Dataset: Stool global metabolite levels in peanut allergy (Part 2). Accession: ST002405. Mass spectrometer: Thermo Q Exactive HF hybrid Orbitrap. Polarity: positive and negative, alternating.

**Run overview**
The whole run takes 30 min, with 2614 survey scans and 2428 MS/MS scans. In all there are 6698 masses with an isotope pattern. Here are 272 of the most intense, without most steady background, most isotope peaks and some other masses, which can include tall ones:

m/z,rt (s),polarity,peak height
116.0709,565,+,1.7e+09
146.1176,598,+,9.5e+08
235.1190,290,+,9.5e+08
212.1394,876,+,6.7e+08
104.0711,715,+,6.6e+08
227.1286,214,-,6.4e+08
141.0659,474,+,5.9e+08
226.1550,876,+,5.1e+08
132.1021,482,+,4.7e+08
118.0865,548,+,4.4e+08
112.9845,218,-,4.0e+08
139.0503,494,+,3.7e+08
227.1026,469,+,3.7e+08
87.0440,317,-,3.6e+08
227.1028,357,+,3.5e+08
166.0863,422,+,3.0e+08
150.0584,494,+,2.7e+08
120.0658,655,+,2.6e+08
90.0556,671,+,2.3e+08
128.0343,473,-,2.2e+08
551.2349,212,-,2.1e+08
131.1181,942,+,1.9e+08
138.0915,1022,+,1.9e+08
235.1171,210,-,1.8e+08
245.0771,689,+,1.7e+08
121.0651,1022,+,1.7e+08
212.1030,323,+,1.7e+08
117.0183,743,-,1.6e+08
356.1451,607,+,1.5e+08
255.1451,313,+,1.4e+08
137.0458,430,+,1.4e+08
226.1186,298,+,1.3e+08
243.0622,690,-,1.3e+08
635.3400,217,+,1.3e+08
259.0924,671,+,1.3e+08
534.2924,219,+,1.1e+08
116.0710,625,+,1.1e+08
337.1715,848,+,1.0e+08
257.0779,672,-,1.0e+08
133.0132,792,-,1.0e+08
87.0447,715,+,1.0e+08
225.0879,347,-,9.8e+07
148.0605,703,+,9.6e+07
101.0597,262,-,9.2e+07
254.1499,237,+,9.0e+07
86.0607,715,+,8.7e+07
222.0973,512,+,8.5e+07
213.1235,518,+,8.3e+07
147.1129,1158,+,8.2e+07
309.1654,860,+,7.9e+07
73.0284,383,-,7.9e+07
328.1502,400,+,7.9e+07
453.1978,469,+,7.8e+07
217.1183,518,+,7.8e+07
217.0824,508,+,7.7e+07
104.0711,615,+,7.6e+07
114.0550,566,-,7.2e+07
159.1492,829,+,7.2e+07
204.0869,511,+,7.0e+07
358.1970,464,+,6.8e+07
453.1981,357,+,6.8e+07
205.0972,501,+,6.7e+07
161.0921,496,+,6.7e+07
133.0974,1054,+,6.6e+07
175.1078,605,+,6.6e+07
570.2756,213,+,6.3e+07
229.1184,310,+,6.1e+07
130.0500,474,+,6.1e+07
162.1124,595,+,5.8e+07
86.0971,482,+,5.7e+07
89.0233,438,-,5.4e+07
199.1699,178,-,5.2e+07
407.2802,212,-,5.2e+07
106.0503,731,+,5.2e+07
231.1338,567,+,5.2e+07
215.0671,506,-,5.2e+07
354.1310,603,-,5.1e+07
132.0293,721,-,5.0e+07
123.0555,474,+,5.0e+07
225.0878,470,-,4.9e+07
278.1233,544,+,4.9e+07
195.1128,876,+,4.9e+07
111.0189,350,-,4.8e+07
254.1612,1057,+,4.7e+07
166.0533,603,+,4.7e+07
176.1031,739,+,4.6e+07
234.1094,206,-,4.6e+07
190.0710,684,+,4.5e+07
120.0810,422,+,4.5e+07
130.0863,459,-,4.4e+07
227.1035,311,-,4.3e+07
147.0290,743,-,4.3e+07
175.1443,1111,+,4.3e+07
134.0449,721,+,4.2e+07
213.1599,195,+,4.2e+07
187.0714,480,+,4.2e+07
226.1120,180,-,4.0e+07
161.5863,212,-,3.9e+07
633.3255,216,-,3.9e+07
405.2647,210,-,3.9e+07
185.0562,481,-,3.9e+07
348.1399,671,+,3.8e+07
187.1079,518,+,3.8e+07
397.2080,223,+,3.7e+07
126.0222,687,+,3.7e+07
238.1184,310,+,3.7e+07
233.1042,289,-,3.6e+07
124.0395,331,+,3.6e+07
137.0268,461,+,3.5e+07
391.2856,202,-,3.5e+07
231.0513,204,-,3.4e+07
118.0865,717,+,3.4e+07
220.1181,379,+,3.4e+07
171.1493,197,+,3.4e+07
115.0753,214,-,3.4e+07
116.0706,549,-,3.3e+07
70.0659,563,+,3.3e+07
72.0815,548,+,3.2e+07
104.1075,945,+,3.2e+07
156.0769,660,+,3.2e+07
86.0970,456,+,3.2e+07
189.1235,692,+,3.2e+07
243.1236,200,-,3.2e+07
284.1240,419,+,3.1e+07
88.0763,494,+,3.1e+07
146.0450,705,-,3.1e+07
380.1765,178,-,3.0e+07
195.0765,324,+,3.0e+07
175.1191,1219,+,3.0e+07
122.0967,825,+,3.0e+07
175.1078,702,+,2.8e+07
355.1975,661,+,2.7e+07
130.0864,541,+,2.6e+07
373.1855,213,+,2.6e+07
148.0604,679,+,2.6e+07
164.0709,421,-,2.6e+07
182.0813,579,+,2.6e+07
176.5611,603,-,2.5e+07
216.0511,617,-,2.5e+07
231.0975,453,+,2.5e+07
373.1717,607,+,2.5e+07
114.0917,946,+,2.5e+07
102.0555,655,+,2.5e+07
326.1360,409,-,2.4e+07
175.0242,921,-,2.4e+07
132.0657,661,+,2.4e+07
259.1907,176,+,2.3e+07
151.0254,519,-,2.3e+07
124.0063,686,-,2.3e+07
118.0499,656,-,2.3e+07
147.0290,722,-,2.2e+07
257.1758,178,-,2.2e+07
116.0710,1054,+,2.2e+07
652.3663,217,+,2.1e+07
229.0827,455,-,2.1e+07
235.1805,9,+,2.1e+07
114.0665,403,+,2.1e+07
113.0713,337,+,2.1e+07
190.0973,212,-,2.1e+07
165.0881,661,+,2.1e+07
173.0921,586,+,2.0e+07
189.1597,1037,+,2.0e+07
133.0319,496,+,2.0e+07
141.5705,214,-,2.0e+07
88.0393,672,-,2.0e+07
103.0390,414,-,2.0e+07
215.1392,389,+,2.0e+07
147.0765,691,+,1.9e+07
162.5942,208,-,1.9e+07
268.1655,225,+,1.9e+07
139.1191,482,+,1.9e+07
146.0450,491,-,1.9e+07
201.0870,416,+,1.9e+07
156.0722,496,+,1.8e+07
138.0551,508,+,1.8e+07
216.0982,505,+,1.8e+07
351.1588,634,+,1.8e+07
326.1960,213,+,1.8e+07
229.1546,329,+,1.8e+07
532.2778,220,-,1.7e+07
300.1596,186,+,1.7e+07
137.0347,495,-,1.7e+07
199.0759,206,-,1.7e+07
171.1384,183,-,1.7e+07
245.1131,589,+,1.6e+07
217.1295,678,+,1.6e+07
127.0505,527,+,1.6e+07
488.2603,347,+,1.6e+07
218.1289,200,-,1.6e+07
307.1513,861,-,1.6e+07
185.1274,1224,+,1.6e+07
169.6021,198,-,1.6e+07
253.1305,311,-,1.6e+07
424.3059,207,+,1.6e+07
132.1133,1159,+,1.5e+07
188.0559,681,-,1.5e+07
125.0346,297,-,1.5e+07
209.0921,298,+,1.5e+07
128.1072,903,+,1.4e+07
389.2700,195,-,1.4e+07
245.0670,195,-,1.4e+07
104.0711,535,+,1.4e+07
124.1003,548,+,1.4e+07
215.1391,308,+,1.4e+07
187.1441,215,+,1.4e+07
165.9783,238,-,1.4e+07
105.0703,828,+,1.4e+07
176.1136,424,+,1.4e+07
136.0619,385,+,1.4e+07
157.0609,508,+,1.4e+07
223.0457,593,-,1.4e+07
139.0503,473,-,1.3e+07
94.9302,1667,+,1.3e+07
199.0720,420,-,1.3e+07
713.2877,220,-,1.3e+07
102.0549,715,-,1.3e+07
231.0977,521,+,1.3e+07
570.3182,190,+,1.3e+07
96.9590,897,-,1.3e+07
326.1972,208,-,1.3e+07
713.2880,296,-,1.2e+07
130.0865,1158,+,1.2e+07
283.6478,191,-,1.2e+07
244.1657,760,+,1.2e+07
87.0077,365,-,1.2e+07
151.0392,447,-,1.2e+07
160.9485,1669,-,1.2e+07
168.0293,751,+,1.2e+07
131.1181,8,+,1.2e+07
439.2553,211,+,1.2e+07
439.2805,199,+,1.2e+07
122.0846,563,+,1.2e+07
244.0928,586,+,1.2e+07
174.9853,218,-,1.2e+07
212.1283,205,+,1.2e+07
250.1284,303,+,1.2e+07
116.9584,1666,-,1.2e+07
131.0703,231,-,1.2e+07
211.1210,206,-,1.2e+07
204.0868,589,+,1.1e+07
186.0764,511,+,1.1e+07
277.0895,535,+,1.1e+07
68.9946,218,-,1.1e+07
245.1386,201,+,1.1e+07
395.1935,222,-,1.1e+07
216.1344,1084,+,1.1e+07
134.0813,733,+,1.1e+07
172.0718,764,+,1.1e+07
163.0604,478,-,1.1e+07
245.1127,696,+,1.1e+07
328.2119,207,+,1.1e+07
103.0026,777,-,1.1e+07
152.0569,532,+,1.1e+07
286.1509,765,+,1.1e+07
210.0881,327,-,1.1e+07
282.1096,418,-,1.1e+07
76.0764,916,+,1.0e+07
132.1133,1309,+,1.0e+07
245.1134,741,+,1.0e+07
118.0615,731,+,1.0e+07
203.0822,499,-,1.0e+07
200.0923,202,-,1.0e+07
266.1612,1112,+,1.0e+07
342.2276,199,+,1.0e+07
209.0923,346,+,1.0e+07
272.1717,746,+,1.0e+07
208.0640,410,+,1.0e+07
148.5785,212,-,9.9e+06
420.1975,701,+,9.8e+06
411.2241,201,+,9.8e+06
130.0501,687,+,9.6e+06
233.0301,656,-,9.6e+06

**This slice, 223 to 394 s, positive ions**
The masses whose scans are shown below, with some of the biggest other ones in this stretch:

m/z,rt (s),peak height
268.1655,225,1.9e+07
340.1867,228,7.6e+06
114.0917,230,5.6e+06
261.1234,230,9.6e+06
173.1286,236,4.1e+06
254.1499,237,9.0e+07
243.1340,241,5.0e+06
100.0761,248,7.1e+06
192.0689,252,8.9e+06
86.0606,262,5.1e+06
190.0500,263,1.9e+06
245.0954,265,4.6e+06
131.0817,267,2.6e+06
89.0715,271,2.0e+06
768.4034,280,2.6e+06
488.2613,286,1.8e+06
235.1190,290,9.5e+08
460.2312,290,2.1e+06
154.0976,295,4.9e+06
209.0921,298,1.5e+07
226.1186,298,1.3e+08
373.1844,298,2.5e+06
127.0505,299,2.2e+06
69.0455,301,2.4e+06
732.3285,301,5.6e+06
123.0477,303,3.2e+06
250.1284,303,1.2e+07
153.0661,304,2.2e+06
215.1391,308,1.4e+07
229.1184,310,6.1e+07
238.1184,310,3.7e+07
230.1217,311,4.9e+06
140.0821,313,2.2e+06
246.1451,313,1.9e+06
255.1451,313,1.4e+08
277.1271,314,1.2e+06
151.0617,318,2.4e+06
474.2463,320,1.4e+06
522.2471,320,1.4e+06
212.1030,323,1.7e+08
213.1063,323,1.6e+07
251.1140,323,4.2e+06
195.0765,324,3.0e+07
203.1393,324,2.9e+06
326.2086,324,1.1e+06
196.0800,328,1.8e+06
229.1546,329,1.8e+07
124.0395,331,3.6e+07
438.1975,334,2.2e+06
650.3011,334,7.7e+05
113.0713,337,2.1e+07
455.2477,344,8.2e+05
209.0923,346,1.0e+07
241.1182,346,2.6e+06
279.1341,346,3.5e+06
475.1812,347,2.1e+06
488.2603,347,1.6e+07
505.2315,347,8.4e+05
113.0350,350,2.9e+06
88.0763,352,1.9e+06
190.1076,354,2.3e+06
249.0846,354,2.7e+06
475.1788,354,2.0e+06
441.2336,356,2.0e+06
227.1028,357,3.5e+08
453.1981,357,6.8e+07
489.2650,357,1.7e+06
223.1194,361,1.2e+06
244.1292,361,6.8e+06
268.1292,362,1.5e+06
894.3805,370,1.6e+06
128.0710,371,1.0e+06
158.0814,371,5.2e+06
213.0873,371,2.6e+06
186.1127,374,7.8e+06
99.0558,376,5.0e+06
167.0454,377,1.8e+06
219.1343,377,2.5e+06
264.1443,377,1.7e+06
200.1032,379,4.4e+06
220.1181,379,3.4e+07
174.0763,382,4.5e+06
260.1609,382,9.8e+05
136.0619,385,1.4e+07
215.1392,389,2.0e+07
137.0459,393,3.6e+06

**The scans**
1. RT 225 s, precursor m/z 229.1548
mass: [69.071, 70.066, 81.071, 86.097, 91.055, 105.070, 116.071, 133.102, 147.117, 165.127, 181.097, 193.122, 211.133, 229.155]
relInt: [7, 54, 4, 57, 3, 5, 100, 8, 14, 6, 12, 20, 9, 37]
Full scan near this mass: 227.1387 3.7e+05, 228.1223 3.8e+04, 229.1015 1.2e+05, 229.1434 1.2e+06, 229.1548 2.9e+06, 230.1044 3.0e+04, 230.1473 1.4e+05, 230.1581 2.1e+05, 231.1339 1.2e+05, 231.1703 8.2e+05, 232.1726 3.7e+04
Tentatively H-Ile-Pro-OH, CCC(C)C(N)C(=O)N1CCCC1C(=O)O or a related isomer (C11H20N2O3, [M+H]+). Estimated probability 0.50. Likely class: Carboxylic acids and derivatives.
Assigned peaks: 69.071 C5H9+; 70.066 C4H8N+; 81.071 C6H9+; 86.097 C5H12N+; 105.070 C8H9+; 116.071 C5H10NO2+; 133.102 C10H13+; 181.097 C9H13N2O2+; 229.155 C11H21N2O3+ (precursor)

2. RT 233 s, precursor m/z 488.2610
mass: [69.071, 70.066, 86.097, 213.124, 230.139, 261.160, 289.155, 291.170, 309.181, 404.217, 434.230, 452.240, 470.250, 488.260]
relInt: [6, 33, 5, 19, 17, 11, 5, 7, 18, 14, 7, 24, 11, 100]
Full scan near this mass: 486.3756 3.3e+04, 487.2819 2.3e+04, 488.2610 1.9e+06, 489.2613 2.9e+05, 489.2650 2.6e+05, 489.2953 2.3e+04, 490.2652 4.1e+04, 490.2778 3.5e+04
Best ion formula, uncertain: C22H38N3O9+. Estimated probability 0.59.
Assigned peaks: 69.071 C5H9+; 70.066 C4H8N+; 86.097 C5H12N+; 213.124 C10H17N2O3+; 230.139 C11H20NO4+; 261.160 C15H21N2O2+; 291.170 C16H23N2O3+; 309.181 C16H25N2O4+; 404.217 C21H30N3O5+; 434.230 C22H32N3O6+ (3 H2O lost); 452.240 C22H34N3O7+ (2 H2O lost); 470.250 C22H36N3O8+ (H2O lost); 488.260 C22H38N3O9+ (precursor)
Structure candidates for C22H37N3O9 [M+H]+, most likely first: CCC(C)C(NCC(=O)C(O)C(O)C(O)CO)C(=O)N1CCCC1C(=O)N1CCCC1C(=O)O (in silico), p=11%; none of these, p=89%

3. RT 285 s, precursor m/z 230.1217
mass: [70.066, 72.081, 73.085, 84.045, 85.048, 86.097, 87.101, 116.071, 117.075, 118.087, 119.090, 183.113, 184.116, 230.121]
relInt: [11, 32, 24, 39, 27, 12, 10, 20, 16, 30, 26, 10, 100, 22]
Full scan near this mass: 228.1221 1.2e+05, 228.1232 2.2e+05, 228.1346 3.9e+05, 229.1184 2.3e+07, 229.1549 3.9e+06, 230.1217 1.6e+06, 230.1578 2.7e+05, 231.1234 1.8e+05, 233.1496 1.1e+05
Best ion formula, uncertain: C11H20NO2S+. A better scan would help confirm this. Estimated probability 0.75.
Assigned peaks: 70.066 C4H8N+; 72.081 C4H10N+; 84.045 C4H6NO+; 86.097 C5H12N+; 116.071 C5H10NO2+; 118.087 C5H12NO2+; 119.090 C6H15S+; 184.116 C10H18NS+ (CH2O2 lost); 230.121 C11H20NO2S+ (precursor)

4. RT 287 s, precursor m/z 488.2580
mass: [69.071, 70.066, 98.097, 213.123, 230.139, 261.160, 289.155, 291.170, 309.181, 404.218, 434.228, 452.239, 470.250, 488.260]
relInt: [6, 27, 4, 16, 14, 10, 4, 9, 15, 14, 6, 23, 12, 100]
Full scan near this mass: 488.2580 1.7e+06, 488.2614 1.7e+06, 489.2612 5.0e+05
Mass differences fit 3 H2O to 434.228. Low-mass fragments fit 98.097 C6H12N+, 70.066 C4H8N+, 69.071 C5H9+.

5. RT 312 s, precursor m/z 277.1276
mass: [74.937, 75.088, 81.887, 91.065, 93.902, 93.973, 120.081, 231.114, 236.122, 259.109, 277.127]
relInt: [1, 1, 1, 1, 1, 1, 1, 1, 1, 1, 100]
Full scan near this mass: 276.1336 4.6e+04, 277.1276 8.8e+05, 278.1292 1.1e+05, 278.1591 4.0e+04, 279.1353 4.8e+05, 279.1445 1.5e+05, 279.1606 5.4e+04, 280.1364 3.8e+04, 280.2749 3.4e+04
Ion formula C11H18N4NaO3+; adduct and structure open. This ion alone may not settle the call.

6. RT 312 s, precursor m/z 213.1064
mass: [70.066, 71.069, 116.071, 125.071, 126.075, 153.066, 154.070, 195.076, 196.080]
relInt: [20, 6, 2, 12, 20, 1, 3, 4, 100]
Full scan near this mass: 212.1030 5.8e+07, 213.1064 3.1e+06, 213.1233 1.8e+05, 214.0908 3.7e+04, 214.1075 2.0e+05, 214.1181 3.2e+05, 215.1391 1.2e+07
Ion formula C9H14N3O3+; adduct and structure open. What was isolated is the M+1 isotope of that ion.

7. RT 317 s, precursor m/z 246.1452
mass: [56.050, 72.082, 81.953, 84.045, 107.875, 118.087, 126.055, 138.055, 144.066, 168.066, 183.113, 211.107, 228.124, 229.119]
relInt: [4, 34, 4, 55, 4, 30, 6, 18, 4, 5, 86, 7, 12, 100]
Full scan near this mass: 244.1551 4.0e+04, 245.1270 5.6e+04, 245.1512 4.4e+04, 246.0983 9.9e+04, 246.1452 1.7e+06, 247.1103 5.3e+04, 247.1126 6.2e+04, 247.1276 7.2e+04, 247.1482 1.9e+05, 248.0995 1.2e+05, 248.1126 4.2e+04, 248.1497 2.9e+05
Tentatively Pyroglutamylvaline, CC(C)C(NC(=O)C1CCC(=O)N1)C(=O)O or a related isomer (C10H16N2O4, [M+NH4]+). Estimated probability 0.51. Likely class: Carboxylic acids and derivatives.
Assigned peaks: 56.050 C3H6N+; 72.082 C4H10N+; 84.045 C4H6NO+; 118.087 C5H12NO2+; 126.055 C6H8NO2+; 138.055 C7H8NO2+; 144.066 C6H10NO3+; 168.066 C8H10NO3+; 183.113 C9H15N2O2+ (CH5NO2 lost); 211.107 C10H15N2O3+ (H2O + NH3 lost); 229.119 C10H17N2O4+ (NH3 lost)

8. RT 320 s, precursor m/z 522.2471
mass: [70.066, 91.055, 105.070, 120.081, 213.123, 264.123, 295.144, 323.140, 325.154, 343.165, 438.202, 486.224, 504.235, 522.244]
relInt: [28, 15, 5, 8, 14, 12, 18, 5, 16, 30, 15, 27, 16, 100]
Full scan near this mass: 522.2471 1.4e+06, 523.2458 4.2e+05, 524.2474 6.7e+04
C25H36N3O9+; most likely C25H35N3O9 as [M+H]+. No structure assigned. Estimated probability 0.89. Likely class: Carboxylic acids and derivatives.
Assigned peaks: 70.066 C4H8N+; 91.055 C7H7+; 105.070 C8H9+; 120.081 C8H10N+; 213.123 C10H17N2O3+; 264.123 C14H18NO4+; 295.144 C18H19N2O2+; 325.154 C19H21N2O3+; 343.165 C19H23N2O4+; 438.202 C24H28N3O5+; 486.224 C25H32N3O7+ (2 H2O lost); 504.235 C25H34N3O8+ (H2O lost); 522.244 C25H36N3O9+ (precursor)
Structure candidates for C25H35N3O9 [M+H]+, most likely first: O=C(CNC(Cc1ccccc1)C(=O)N1CCCC1C(=O)N1CCCC1C(=O)O)C(O)C(O)C(O)CO (in silico), p=14%; O=C(O)C1CCCN1C(=O)C1CCCN1C(=O)C(Cc1ccccc1)NCC1(O)OC(CO)C(O)C1O (in silico), p=4%; none of these, p=82%

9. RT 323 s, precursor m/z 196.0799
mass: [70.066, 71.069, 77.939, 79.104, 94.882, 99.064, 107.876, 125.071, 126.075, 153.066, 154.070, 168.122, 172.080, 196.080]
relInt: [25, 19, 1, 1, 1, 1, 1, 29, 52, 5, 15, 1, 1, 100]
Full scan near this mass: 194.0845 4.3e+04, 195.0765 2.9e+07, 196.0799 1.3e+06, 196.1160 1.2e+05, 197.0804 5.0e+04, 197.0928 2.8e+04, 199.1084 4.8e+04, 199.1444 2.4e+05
Ion formula C9H11N2O3+; adduct and structure open. What was isolated is the M+1 isotope of that ion.

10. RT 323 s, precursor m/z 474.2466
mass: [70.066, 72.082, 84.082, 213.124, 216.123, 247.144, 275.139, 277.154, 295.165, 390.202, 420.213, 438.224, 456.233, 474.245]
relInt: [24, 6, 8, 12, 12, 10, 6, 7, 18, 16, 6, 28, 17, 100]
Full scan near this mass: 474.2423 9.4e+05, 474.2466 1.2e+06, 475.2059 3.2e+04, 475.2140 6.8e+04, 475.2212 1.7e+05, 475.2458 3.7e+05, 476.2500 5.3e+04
C21H36N3O9+; most likely C21H35N3O9 as [M+H]+. No structure assigned. Estimated probability 0.86.
Assigned peaks: 70.066 C4H8N+; 72.082 C4H10N+; 84.082 C5H10N+; 213.124 C10H17N2O3+; 216.123 C10H18NO4+; 247.144 C14H19N2O2+; 295.165 C15H23N2O4+; 390.202 C20H28N3O5+; 420.213 C21H30N3O6+ (3 H2O lost); 438.224 C21H32N3O7+ (2 H2O lost); 456.233 C21H34N3O8+ (H2O lost); 474.245 C21H36N3O9+ (precursor)
Structure candidates for C21H35N3O9 [M+H]+, most likely first: CC(C)C(NCC(=O)C(O)C(O)C(O)CO)C(=O)N1CCCC1C(=O)N1CCCC1C(=O)O (in silico), p=21%; none of these, p=79%

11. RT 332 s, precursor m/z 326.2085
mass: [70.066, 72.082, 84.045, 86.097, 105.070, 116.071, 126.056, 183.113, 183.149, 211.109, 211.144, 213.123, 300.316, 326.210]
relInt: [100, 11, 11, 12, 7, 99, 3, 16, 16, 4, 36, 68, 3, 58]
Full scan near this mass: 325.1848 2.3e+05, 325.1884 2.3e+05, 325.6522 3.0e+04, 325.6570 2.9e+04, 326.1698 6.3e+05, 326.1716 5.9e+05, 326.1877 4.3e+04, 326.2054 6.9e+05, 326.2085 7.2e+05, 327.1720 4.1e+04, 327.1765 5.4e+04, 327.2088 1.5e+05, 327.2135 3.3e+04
Low-mass fragments fit 116.071 C5H10NO2+, 105.070 C8H9+, 86.097 C5H12N+, 84.045 C4H6NO+, 72.082 C4H10N+, 70.066 C4H8N+. Ranked ion formulas (unconfirmed): C16H28N3O4+, score 0.30. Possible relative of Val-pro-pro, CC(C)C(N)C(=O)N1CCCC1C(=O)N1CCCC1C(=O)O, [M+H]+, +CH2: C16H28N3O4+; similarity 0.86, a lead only. The spectrum may be mixed.

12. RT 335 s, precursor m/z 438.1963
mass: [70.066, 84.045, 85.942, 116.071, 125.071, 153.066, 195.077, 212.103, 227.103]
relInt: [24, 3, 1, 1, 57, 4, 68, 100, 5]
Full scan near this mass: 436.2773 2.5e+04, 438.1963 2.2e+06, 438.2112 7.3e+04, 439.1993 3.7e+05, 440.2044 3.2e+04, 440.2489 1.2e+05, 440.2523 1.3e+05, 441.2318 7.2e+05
Low-mass fragments fit 125.071 C6H9N2O+, 70.066 C4H8N+.

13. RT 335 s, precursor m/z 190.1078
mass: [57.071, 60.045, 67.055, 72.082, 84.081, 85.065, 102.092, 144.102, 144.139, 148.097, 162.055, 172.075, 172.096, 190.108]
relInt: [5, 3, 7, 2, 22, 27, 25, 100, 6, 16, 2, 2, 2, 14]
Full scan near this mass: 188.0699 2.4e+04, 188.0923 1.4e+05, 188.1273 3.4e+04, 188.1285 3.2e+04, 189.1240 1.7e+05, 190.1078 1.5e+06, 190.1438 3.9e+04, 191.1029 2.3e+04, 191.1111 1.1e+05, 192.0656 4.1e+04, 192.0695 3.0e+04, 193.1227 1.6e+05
Ion formula C8H16NO4+; adduct and structure open. Estimated probability 1.00.
Assigned peaks: 57.071 C4H9+; 67.055 C5H7+; 84.081 C5H10N+; 85.065 C5H9O+; 102.092 C5H12NO+ (C3H4O3 lost); 144.102 C7H14NO2+ (CH2O2 lost); 148.097 C6H14NO3+ (C2H2O lost); 190.108 C8H16NO4+ (precursor)

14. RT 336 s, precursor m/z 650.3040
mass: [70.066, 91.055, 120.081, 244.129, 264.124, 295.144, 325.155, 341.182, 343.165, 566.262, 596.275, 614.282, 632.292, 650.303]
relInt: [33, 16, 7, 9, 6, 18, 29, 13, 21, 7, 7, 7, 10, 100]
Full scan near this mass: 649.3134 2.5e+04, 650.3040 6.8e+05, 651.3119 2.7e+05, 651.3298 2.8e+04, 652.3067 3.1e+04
Mass differences fit 2 H2O to 614.282, 3 H2O to 596.275. Low-mass fragments fit 120.081 C8H10N+, 91.055 C7H7+, 70.066 C4H8N+.

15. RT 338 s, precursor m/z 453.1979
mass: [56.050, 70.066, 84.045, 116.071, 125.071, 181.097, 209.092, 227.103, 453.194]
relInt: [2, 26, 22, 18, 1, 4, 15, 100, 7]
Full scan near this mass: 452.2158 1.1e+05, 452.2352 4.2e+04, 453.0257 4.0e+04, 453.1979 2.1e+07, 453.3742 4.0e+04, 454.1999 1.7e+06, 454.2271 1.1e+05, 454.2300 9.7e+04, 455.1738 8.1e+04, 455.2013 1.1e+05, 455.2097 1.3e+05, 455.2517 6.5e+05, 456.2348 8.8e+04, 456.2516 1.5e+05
Ion formula C20H29N4O8+; adduct and structure open. Estimated probability 0.93.
Assigned peaks: 70.066 C4H8N+; 84.045 C4H6NO+; 116.071 C5H10NO2+; 181.097 C9H13N2O2+; 209.092 C10H13N2O3+; 227.103 C10H15N2O4+; 453.194 C20H29N4O8+ (precursor)

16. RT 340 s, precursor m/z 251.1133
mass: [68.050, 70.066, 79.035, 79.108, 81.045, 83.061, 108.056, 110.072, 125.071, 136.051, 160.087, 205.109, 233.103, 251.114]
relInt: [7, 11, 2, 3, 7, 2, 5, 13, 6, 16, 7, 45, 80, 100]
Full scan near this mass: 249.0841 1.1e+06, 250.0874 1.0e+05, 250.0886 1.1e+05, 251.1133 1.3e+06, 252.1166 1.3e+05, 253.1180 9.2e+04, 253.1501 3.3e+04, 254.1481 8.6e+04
C11H15N4O3+; most likely C11H14N4O3 as [M+H]+. No structure assigned. Estimated probability 0.97. Likely class: Carboxylic acids and derivatives.
Assigned peaks: 68.050 C4H6N+; 70.066 C4H8N+; 81.045 C4H5N2+; 108.056 C5H6N3+; 110.072 C5H8N3+; 125.071 C6H9N2O+; 136.051 C6H6N3O+; 160.087 C9H10N3+ (C2H5NO3 lost); 205.109 C10H13N4O+ (CH2O2 lost); 233.103 C11H13N4O2+ (H2O lost); 251.114 C11H15N4O3+ (precursor)

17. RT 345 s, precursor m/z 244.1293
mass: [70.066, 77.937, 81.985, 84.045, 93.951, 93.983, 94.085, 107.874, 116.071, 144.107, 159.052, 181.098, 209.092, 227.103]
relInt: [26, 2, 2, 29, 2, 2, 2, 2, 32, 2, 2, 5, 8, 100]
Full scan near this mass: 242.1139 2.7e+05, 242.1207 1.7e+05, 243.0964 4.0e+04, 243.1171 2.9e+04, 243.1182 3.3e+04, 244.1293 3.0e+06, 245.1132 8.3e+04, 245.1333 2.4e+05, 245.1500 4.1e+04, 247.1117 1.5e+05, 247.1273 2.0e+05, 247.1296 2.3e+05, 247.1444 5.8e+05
Ion formula C10H18N3O4+; adduct and structure open. Estimated probability 1.00. Likely class: Carboxylic acids and derivatives.
Assigned peaks: 70.066 C4H8N+; 84.045 C4H6NO+; 116.071 C5H10NO2+; 181.098 C9H13N2O2+ (CH5NO2 lost); 209.092 C10H13N2O3+ (H2O + NH3 lost); 227.103 C10H15N2O4+ (NH3 lost)
Structure candidates, most likely first: glutaminylproline, NC(=O)CCC(N)C(=O)N1CCCC1C(=O)O as [M+H]+, p=18%; PyroGlu-Pro, O=C1CCC(C(=O)N2CCCC2C(=O)O)N1 as [M+NH4]+, p=9%; none of these, p=73%

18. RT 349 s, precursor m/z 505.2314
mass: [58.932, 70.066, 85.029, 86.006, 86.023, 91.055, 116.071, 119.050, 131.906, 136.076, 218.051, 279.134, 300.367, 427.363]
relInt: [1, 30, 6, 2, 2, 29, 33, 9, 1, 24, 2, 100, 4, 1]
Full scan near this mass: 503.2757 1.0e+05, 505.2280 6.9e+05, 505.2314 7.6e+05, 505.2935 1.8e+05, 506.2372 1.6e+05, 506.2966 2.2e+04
C24H33N4O8+; most likely C24H32N4O8 as [M+H]+. No structure assigned. Estimated probability 0.86. The spectrum may be mixed.
Assigned peaks: 70.066 C4H8N+; 85.029 C4H5O2+; 91.055 C7H7+; 116.071 C5H10NO2+; 119.050 C8H7O+; 136.076 C8H10NO+; 279.134 C14H19N2O4+

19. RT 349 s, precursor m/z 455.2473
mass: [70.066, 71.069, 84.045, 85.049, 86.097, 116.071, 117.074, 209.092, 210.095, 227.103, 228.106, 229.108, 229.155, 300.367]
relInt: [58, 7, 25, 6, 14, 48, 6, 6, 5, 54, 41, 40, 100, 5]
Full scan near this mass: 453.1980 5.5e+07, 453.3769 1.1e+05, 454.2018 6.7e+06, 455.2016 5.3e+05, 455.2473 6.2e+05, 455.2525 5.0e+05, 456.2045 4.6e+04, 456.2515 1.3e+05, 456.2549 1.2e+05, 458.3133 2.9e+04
Low-mass fragments fit 116.071 C5H10NO2+, 86.097 C5H12N+, 84.045 C4H6NO+, 70.066 C4H8N+. The spectrum may be mixed.

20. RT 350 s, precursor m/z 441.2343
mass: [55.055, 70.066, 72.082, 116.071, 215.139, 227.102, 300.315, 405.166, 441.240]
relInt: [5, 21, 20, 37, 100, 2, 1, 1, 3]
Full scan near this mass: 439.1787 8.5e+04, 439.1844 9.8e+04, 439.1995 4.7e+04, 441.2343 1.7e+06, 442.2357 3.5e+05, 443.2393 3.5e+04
Best ion formula, uncertain: C20H33N4O7+. Estimated probability 0.79.
Assigned peaks: 55.055 C4H7+; 70.066 C4H8N+; 72.082 C4H10N+; 116.071 C5H10NO2+; 215.139 C10H19N2O3+

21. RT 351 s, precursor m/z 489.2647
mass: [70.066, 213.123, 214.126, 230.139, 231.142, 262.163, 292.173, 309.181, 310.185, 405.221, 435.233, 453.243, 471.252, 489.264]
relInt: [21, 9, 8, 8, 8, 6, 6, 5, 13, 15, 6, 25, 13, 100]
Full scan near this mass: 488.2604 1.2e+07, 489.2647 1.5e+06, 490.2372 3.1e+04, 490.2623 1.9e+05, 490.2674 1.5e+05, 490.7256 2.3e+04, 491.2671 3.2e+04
Mass differences fit 2 H2O to 453.243, 3 H2O to 435.233. Low-mass fragments fit 70.066 C4H8N+.

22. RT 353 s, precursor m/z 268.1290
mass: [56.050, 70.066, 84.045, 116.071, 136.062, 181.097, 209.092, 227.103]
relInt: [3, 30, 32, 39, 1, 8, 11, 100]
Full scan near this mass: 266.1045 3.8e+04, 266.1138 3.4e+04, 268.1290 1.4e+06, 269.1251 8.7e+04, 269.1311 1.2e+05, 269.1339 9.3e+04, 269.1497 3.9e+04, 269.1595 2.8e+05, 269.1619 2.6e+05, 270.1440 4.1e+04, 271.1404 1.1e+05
Ion formula C12H18N3O4+; adduct and structure open. This ion alone may not settle the call. Estimated probability 0.98.
Assigned peaks: 70.066 C4H8N+; 84.045 C4H6NO+; 116.071 C5H10NO2+; 181.097 C9H13N2O2+ (C3H5NO2 lost); 209.092 C10H13N2O3+ (C2H5NO lost); 227.103 C10H15N2O4+ (C2H3N lost)

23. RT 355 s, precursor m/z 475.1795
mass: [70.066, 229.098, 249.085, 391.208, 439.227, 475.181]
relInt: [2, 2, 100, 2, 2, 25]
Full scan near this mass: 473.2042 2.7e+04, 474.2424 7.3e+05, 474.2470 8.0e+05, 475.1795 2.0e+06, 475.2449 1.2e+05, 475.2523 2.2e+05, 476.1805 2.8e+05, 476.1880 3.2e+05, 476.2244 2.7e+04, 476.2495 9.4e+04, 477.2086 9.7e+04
Ion formula C20H28N4NaO8+; adduct and structure open. This ion alone may not settle the call. Estimated probability 0.95.
Assigned peaks: 249.085 C10H14N2NaO4+; 475.181 C20H28N4NaO8+ (precursor)

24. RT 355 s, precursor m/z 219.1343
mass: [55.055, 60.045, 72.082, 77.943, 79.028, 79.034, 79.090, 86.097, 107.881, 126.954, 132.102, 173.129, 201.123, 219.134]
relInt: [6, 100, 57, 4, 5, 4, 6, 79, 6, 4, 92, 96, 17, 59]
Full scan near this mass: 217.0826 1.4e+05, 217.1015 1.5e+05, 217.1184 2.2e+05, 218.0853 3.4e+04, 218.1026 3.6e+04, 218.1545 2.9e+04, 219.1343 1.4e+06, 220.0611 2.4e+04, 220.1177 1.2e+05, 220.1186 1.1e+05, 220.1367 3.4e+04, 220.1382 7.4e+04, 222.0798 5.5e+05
Level 2: Serylleucine | C9H18N2O4 | [M+H]+ | CC(C)CC(NC(=O)C(N)CO)C(=O)O Alternative with the same formula: Ser-Ile (CCC(C)C(NC(=O)C(N)CO)C(=O)O). Compound class: Carboxylic acids and derivatives.
Assigned peaks: 60.045 C2H6NO+; 72.082 C4H10N+; 86.097 C5H12N+; 132.102 C6H14NO2+ (C3H5NO2 lost); 173.129 C8H17N2O2+ (CH2O2 lost); 201.123 C9H17N2O3+ (H2O lost); 219.134 C9H19N2O4+ (precursor)

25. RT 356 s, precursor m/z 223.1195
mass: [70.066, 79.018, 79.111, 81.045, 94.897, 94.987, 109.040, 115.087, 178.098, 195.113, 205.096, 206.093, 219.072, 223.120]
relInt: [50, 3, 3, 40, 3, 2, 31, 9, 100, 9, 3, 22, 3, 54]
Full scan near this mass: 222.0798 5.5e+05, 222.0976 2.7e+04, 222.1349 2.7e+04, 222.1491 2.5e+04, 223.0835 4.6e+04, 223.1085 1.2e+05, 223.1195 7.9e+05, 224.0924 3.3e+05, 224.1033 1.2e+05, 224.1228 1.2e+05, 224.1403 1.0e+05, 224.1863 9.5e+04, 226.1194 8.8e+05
Best ion formula, uncertain: C10H15N4O2+. Estimated probability 0.77. Likely class: Carboxylic acids and derivatives.
Assigned peaks: 70.066 C4H8N+; 81.045 C4H5N2+; 109.040 C5H5N2O+; 115.087 C5H11N2O+; 178.098 C9H12N3O+ (CH3NO lost); 206.093 C10H12N3O2+ (NH3 lost); 223.120 C10H15N4O2+ (precursor)

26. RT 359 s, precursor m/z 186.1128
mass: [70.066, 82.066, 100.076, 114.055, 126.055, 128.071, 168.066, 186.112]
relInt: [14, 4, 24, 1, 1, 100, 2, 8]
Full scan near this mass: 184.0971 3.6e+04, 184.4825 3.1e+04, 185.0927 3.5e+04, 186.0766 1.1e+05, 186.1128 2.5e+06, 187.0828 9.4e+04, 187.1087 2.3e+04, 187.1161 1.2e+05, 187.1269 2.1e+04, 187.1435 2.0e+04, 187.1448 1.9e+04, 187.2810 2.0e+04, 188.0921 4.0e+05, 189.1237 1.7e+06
Ion formula C9H16NO3+; adduct and structure open. Estimated probability 1.00. Likely class: Carboxylic acids and derivatives.
Assigned peaks: 70.066 C4H8N+; 82.066 C5H8N+; 100.076 C5H10NO+ (C4H6O2 lost); 128.071 C6H10NO2+ (C3H6O lost); 186.112 C9H16NO3+ (precursor)

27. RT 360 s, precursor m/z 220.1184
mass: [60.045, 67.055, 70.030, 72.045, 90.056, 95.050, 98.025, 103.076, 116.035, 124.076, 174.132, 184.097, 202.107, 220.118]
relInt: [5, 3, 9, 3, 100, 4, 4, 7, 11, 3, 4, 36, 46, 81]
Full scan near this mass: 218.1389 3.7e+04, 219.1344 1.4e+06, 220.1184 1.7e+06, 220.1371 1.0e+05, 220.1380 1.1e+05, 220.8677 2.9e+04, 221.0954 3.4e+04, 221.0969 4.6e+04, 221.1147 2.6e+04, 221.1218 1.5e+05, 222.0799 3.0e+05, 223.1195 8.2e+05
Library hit: pantothenic acid; C9H17NO5; [M+H]+; CC(C)(CO)C(O)C(=O)NCCC(=O)O. (Organic oxygen compounds / Organooxygen compounds).
Assigned peaks: 72.045 C3H6NO+; 90.056 C3H8NO2+; 98.025 C4H4NO2+; 103.076 C5H11O2+; 116.035 C4H6NO3+; 124.076 C7H10NO+; 184.097 C9H14NO3+ (2 H2O lost); 202.107 C9H16NO4+ (H2O lost); 220.118 C9H18NO5+ (precursor)

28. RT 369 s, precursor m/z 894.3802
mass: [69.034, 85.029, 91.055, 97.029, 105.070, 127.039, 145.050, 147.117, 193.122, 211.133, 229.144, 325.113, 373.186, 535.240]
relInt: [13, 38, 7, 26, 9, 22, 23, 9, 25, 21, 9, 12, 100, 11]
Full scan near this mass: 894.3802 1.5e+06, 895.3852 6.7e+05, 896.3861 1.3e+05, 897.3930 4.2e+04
Best ion formula, uncertain: C36H64NO24+. Estimated probability 0.74.
Assigned peaks: 69.034 C4H5O+; 85.029 C4H5O2+; 91.055 C7H7+; 97.029 C5H5O2+; 105.070 C8H9+; 127.039 C6H7O3+; 145.050 C6H9O4+; 147.117 C11H15+; 193.122 C12H17O2+; 211.133 C12H19O3+; 229.144 C12H21O4+; 325.113 C12H21O10+; 373.186 C18H29O8+; 535.240 C24H39O13+

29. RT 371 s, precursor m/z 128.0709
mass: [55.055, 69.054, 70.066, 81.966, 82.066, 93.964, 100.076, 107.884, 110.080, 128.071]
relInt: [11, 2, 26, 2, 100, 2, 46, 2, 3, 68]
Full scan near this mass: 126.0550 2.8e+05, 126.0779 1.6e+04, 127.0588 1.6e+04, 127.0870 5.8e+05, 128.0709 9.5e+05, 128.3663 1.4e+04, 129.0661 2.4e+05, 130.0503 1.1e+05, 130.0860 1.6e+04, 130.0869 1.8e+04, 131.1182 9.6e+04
This mass peaks at the same time as that of scan 26, whose fragments include this mass, so it may be a piece broken off in the ion source. Going by this scan only: Ion formula C6H10NO2+; adduct and structure open. Estimated probability 0.99.
Assigned peaks: 55.055 C4H7+ (C2H3NO2 lost); 70.066 C4H8N+ (C2H2O2 lost); 82.066 C5H8N+ (CH2O2 lost); 100.076 C5H10NO+ (CO lost); 128.071 C6H10NO2+ (precursor)
Structure candidates for C6H9NO2 [M+H]+, most likely first: 5,6,7,7a-tetrahydro-3H-pyrrolo[1,2-c][1,3]oxazol-1-one, O=C1OCN2CCCC12, p=21%; none of these, p=79%

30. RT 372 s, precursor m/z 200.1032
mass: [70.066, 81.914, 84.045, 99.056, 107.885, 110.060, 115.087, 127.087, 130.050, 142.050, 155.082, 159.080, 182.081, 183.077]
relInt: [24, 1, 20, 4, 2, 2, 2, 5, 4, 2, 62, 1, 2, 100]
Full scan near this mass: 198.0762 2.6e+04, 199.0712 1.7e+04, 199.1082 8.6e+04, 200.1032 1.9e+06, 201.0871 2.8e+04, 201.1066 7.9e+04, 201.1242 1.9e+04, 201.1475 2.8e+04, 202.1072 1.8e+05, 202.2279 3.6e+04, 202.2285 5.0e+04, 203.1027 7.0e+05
Ion formula C8H14N3O3+; adduct and structure open. Estimated probability 0.99. Likely class: Carboxylic acids and derivatives.
Assigned peaks: 70.066 C4H8N+; 84.045 C4H6NO+; 99.056 C4H7N2O+; 127.087 C6H11N2O+ (C2H3NO2 lost); 130.050 C5H8NO3+ (C3H6N2 lost); 155.082 C7H11N2O2+ (CH3NO lost); 183.077 C8H11N2O3+ (NH3 lost)
Structure candidates for C8H13N3O3 [M+H]+, most likely first: 3-[(2S,5S)-5-methyl-3,6-dioxopiperazin-2-yl]propanamide, CC1NC(=O)C(CCC(N)=O)NC1=O, p=27%; none of these, p=73%

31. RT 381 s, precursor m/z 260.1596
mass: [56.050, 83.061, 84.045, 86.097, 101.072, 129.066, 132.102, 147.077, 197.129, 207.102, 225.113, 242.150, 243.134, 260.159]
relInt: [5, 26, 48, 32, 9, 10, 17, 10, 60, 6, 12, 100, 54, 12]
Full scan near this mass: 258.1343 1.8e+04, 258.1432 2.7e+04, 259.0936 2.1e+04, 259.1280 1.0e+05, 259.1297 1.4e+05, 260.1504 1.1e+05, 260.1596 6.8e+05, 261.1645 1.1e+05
C11H22N3O4+; most likely C11H21N3O4 as [M+H]+. No structure assigned. Estimated probability 0.97. Likely class: Carboxylic acids and derivatives.
Assigned peaks: 56.050 C3H6N+; 83.061 C4H7N2+; 84.045 C4H6NO+; 86.097 C5H12N+; 101.072 C4H9N2O+; 129.066 C5H9N2O2+; 132.102 C6H14NO2+; 147.077 C5H11N2O3+; 197.129 C10H17N2O2+ (CH5NO2 lost); 242.150 C11H20N3O3+ (H2O lost); 243.134 C11H19N2O4+ (NH3 lost); 260.159 C11H22N3O4+ (precursor)
Structure candidates for C11H21N3O4 [M+H]+, most likely first: Gln-Ile, CCC(C)C(NC(=O)C(N)CCC(N)=O)C(=O)O, p=10%; Gln-Leu, CC(C)CC(NC(=O)C(N)CCC(N)=O)C(=O)O, p=6%; none of these, p=84%

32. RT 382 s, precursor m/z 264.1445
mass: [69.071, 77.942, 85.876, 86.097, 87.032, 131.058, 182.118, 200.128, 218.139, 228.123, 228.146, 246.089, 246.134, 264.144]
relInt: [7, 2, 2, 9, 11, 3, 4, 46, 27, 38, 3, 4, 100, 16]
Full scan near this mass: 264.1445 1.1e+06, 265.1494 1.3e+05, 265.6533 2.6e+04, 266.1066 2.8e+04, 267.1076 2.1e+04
C11H22NO6+; most likely C11H21NO6 as [M+H]+. No structure assigned. Estimated probability 0.95. Likely class: Carboxylic acids and derivatives.
Assigned peaks: 69.071 C5H9+; 86.097 C5H12N+; 200.128 C10H18NO3+ (CH2O2 + H2O lost); 218.139 C10H20NO4+ (CH2O2 lost); 228.123 C11H18NO4+ (2 H2O lost); 246.134 C11H20NO5+ (H2O lost); 264.144 C11H22NO6+ (precursor)
Structure candidates for C11H21NO6 [M+H]+, most likely first: CC(C)CC(NCC(=O)C(O)C(O)CO)C(=O)O, p=19%; CC(C)CC(NCC1(O)OCC(O)C1O)C(=O)O (in silico), p=11%; CCC(C)C(NCC(=O)C(O)C(O)CO)C(=O)O, p=4%; none of these, p=66%

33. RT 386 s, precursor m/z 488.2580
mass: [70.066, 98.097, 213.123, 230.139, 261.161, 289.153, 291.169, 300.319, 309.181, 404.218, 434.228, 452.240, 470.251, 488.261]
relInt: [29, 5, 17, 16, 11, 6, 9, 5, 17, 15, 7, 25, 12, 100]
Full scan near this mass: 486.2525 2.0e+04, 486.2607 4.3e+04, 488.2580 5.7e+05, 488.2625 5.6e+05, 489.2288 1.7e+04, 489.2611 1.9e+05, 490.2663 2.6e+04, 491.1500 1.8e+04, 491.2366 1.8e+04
Mass differences fit 3 H2O to 434.228. Low-mass fragments fit 98.097 C6H12N+, 70.066 C4H8N+.

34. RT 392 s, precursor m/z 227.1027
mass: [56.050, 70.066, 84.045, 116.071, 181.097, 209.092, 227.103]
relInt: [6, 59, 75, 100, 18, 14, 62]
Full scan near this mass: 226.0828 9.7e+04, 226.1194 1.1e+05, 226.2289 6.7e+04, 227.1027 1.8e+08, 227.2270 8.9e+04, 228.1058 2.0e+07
This mass peaks at the same time as that of scan 17, and together they fit one molecule, C10H14N2O4, as [M+NH4]+ there and [M+H]+ here. Putatively PyroGlu-Pro (C10H14N2O4, [M+H]+): O=C1CCC(C(=O)N2CCCC2C(=O)O)N1. Belongs to Organic acids and derivatives > Carboxylic acids and derivatives.
Assigned peaks: 56.050 C3H6N+; 70.066 C4H8N+ pyrrolinium (proline/pyrrolidine immonium); 84.045 C4H6NO+; 116.071 C5H10NO2+; 181.097 C9H13N2O2+ (CH2O2 lost); 209.092 C10H13N2O3+ (H2O lost); 227.103 C10H15N2O4+ (precursor)

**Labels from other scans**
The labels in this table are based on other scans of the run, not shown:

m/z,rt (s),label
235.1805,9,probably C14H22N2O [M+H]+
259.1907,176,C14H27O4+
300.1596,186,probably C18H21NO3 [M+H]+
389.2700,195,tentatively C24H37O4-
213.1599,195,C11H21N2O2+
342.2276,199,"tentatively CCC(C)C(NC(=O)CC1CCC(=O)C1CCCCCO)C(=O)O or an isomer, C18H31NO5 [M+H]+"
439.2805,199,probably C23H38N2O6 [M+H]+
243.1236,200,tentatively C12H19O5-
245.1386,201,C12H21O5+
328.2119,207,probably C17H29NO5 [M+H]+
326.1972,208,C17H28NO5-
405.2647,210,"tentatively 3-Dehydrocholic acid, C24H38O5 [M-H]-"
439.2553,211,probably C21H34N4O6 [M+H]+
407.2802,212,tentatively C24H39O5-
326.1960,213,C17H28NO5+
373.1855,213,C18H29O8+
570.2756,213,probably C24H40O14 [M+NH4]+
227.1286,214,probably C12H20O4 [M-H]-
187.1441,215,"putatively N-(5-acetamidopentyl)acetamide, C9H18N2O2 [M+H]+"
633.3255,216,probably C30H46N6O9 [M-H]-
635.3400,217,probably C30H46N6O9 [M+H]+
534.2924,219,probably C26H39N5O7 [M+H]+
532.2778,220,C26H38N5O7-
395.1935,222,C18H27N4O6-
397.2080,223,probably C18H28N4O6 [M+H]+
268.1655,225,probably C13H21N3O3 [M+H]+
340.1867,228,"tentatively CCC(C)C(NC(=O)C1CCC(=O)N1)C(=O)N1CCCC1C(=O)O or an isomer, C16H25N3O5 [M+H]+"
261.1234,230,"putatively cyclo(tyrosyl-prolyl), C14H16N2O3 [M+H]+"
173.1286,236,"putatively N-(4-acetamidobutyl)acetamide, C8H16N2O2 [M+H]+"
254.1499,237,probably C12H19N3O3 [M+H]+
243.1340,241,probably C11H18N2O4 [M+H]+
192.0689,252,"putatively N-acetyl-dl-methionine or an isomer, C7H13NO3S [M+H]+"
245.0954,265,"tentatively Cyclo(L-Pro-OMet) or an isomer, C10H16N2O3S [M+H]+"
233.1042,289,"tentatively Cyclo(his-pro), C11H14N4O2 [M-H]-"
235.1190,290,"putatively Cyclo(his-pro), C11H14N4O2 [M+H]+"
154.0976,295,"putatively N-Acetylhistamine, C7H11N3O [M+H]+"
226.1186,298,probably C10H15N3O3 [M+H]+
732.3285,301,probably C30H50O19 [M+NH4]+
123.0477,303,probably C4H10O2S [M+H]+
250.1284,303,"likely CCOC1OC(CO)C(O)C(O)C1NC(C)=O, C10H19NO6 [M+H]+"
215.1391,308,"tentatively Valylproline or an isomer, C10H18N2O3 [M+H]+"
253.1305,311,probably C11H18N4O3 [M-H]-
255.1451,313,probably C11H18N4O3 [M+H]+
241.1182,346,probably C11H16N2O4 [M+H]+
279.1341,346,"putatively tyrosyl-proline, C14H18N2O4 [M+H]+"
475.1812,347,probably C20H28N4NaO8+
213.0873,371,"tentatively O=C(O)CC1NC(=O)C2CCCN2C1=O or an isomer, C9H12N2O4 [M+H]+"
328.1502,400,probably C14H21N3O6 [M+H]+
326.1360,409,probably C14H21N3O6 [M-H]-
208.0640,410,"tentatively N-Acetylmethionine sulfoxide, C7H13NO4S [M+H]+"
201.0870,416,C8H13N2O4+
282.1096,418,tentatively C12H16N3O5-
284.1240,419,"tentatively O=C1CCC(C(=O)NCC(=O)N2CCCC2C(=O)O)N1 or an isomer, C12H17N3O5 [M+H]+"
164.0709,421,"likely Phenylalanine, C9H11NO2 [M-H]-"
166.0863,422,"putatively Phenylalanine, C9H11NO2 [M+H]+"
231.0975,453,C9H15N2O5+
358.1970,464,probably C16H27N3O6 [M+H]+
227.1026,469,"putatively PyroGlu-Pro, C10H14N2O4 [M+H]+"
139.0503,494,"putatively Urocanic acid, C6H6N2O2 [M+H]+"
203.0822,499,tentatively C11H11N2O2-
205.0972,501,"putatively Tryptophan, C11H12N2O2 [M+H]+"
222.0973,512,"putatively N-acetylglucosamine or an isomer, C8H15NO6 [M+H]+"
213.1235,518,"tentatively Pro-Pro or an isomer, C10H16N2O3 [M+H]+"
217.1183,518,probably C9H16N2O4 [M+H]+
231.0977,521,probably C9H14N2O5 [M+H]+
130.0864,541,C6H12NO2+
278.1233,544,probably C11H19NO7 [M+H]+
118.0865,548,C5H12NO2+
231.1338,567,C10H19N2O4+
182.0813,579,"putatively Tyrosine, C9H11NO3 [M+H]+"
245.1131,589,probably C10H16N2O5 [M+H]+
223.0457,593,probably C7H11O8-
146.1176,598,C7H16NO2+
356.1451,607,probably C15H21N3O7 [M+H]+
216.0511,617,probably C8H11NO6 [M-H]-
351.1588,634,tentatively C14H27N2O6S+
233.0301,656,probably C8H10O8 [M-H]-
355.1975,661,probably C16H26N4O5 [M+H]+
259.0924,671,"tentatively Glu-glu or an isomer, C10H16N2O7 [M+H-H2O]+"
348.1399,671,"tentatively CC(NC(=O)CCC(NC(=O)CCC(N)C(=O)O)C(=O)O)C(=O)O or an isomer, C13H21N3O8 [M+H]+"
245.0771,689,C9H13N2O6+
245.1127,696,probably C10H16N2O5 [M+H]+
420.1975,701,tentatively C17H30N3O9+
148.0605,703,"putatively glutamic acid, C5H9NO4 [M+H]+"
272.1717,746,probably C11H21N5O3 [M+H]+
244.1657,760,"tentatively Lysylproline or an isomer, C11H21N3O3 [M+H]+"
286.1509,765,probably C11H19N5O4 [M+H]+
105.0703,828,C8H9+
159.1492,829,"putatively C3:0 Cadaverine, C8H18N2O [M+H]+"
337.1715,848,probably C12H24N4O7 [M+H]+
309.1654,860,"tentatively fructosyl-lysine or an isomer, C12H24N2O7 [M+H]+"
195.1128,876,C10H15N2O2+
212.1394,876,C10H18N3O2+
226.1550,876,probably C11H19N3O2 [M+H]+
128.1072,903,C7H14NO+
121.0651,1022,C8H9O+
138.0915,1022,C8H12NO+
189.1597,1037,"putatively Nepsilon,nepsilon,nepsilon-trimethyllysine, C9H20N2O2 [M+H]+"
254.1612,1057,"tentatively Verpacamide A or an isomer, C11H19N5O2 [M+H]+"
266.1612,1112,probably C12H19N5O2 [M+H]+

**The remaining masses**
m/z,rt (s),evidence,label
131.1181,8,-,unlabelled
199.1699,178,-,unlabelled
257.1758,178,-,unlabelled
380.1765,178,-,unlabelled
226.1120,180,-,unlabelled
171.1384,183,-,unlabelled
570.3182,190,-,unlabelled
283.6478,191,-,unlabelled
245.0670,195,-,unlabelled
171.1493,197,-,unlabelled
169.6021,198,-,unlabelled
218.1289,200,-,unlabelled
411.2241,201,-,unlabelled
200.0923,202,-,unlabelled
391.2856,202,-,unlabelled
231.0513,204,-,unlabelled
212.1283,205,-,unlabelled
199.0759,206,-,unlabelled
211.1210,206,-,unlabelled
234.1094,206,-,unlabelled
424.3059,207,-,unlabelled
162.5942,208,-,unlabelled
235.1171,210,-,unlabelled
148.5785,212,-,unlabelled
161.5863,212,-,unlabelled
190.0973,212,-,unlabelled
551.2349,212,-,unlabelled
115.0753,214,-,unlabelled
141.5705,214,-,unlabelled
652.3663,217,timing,probably [M+NH4]+ of the molecule that gives 635.3400 (C30H46N6O9)
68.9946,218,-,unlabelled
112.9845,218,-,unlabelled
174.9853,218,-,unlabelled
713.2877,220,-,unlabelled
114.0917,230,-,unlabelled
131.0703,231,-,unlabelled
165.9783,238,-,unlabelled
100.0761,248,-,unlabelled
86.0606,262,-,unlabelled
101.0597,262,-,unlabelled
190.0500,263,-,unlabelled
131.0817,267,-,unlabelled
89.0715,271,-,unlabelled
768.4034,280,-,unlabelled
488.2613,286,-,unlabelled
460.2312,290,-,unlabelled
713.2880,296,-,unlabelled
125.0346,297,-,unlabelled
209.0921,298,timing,probably [M+H-NH3]+ of the molecule that gives 226.1186 (C10H15N3O3)
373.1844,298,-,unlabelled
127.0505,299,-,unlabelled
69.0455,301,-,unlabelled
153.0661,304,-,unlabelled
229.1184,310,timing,probably [M+H]+ of the molecule that gives 246.1451 (tentatively Pyroglutamylvaline or an isomer)
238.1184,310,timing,probably [M+H-NH3]+ of the molecule that gives 255.1451 (C11H18N4O3)
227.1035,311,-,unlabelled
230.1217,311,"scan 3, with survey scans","probably an isotope peak of 229.1184, and not the ion that its scan alone suggests"
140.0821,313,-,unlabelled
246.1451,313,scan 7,"tentatively Pyroglutamylvaline or an isomer, C10H16N2O4 [M+NH4]+"
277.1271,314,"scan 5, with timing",probably [M+Na]+ of the molecule that gives 255.1451 (C11H18N4O3)
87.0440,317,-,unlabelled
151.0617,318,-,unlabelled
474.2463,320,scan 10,probably C21H35N3O9 [M+H]+
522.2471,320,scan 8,probably C25H35N3O9 [M+H]+
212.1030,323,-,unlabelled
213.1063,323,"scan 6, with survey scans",probably an isotope peak of 212.1030
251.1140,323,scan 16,probably C11H14N4O3 [M+H]+
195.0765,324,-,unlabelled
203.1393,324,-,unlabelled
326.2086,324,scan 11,unlabelled
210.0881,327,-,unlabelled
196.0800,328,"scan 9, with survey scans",probably an isotope peak of 195.0765
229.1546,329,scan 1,"tentatively H-Ile-Pro-OH or an isomer, C11H20N2O3 [M+H]+"
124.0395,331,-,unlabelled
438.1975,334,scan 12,unlabelled
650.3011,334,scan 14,unlabelled
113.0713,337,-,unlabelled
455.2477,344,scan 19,unlabelled
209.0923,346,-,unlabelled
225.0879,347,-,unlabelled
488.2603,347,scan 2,tentatively C22H38N3O9+
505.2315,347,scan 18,probably C24H32N4O8 [M+H]+ (the spectrum may be mixed)
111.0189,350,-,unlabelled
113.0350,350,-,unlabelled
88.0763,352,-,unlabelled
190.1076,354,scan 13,C8H16NO4+
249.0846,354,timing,probably [M+Na]+ of the molecule that gives 227.1028 (putatively PyroGlu-Pro)
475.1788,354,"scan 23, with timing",probably [2M+Na]+ of the molecule that gives 227.1028 (putatively PyroGlu-Pro)
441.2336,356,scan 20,tentatively C20H33N4O7+
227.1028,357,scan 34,"putatively PyroGlu-Pro, C10H14N2O4 [M+H]+"
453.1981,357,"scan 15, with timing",probably [2M+H]+ of the molecule that gives 227.1028 (putatively PyroGlu-Pro)
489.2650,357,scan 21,unlabelled
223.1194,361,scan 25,tentatively C10H15N4O2+
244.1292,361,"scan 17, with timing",probably [M+NH4]+ of the molecule that gives 227.1028 (putatively PyroGlu-Pro)
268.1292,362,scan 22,probably C12H18N3O4+
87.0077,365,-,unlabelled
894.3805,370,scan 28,tentatively C36H64NO24+
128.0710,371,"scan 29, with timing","C6H10NO2+, probably an in-source fragment of the molecule that gives 186.1127 (C9H16NO3+)"
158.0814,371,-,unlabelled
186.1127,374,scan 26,C9H16NO3+
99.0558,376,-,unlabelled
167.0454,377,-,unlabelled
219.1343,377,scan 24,"putatively Serylleucine or an isomer, C9H18N2O4 [M+H]+"
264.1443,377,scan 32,probably C11H21NO6 [M+H]+
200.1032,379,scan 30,C8H14N3O3+
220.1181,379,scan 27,"putatively pantothenic acid, C9H17NO5 [M+H]+"
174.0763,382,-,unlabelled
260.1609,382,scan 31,probably C11H21N3O4 [M+H]+
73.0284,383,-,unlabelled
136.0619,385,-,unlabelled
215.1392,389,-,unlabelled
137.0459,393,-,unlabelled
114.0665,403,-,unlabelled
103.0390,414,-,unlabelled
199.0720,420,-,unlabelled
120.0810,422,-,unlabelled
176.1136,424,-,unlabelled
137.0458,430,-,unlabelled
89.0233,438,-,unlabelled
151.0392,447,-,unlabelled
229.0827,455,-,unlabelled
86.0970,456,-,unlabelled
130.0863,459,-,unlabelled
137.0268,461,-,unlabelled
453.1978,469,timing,probably [2M+H]+ of the molecule that gives 227.1026 (putatively PyroGlu-Pro)
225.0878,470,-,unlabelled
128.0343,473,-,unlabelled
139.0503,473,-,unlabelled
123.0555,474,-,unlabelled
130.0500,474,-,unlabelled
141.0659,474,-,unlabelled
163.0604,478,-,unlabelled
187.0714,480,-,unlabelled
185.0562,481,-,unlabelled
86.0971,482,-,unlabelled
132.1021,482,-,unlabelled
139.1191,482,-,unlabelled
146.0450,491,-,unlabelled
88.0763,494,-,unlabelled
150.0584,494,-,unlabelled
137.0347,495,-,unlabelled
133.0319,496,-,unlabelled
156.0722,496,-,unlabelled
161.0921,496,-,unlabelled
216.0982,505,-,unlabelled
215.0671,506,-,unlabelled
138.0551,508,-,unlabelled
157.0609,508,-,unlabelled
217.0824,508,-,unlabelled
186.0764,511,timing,probably [M+H-2H2O]+ of the molecule that gives 222.0973 (putatively N-acetylglucosamine or an isomer)
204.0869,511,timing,probably [M+H-H2O]+ of the molecule that gives 222.0973 (putatively N-acetylglucosamine or an isomer)
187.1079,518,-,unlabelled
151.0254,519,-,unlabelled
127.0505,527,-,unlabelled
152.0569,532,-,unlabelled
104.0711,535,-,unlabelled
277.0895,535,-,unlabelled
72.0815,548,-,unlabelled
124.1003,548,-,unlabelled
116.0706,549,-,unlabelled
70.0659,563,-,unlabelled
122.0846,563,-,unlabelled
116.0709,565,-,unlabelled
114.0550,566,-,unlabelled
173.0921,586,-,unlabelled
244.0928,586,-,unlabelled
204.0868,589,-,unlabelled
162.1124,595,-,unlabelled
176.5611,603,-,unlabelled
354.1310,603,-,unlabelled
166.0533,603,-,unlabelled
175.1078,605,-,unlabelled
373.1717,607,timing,probably [M+NH4]+ of the molecule that gives 356.1451 (C15H21N3O7)
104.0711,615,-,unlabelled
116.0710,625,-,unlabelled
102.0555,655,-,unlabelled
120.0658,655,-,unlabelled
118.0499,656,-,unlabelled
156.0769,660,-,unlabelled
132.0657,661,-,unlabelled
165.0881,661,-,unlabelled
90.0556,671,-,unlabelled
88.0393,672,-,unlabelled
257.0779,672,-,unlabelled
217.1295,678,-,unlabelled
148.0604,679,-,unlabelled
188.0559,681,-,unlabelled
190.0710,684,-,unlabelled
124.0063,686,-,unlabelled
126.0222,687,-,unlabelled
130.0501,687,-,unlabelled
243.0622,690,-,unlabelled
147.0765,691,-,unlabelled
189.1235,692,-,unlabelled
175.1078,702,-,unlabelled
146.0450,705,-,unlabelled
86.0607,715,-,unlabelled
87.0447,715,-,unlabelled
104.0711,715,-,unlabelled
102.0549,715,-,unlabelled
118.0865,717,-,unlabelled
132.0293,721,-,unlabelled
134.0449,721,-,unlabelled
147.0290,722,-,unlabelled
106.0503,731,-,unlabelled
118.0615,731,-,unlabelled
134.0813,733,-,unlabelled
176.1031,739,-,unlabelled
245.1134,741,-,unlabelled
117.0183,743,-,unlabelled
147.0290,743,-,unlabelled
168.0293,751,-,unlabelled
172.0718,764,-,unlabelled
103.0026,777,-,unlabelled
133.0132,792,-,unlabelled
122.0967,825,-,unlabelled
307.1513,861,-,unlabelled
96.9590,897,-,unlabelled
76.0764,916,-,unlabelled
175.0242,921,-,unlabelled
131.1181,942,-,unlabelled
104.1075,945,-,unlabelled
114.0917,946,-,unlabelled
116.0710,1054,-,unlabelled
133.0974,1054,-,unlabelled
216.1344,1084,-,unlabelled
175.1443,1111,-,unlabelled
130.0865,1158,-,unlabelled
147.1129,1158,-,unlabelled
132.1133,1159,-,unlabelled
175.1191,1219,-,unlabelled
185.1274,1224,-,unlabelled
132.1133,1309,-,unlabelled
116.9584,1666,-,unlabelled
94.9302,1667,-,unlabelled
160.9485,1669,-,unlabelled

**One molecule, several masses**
- At 217 s, 2 masses probably come from one molecule, C30H46N6O9: 635.3400 [M+H]+ and 652.3663 [M+NH4]+.
- At 298 s, 2 masses probably come from one molecule, C10H15N3O3: 226.1186 [M+H]+ and 209.0921 [M+H-NH3]+.
- At 313 s, 2 masses probably come from one molecule, tentatively Pyroglutamylvaline or an isomer (C10H16N2O4): 246.1451 [M+NH4]+ and 229.1184 [M+H]+.
- At 313 s, 3 masses probably come from one molecule, C11H18N4O3: 255.1451 [M+H]+, 277.1271 [M+Na]+ and 238.1184 [M+H-NH3]+.
- At 357 s, 5 masses probably come from one molecule, putatively PyroGlu-Pro (C10H14N2O4): 227.1028 [M+H]+, 249.0846 [M+Na]+, 244.1292 [M+NH4]+, 453.1981 [2M+H]+ and 475.1788 [2M+Na]+.
- At 469 s, 2 masses probably come from one molecule, putatively PyroGlu-Pro (C10H14N2O4): 227.1026 [M+H]+ and 453.1978 [2M+H]+.
- At 512 s, 3 masses probably come from one molecule, putatively N-acetylglucosamine or an isomer (C8H15NO6): 222.0973 [M+H]+, 204.0869 [M+H-H2O]+ and 186.0764 [M+H-2H2O]+.
- At 607 s, 2 masses probably come from one molecule, C15H21N3O7: 356.1451 [M+H]+ and 373.1717 [M+NH4]+.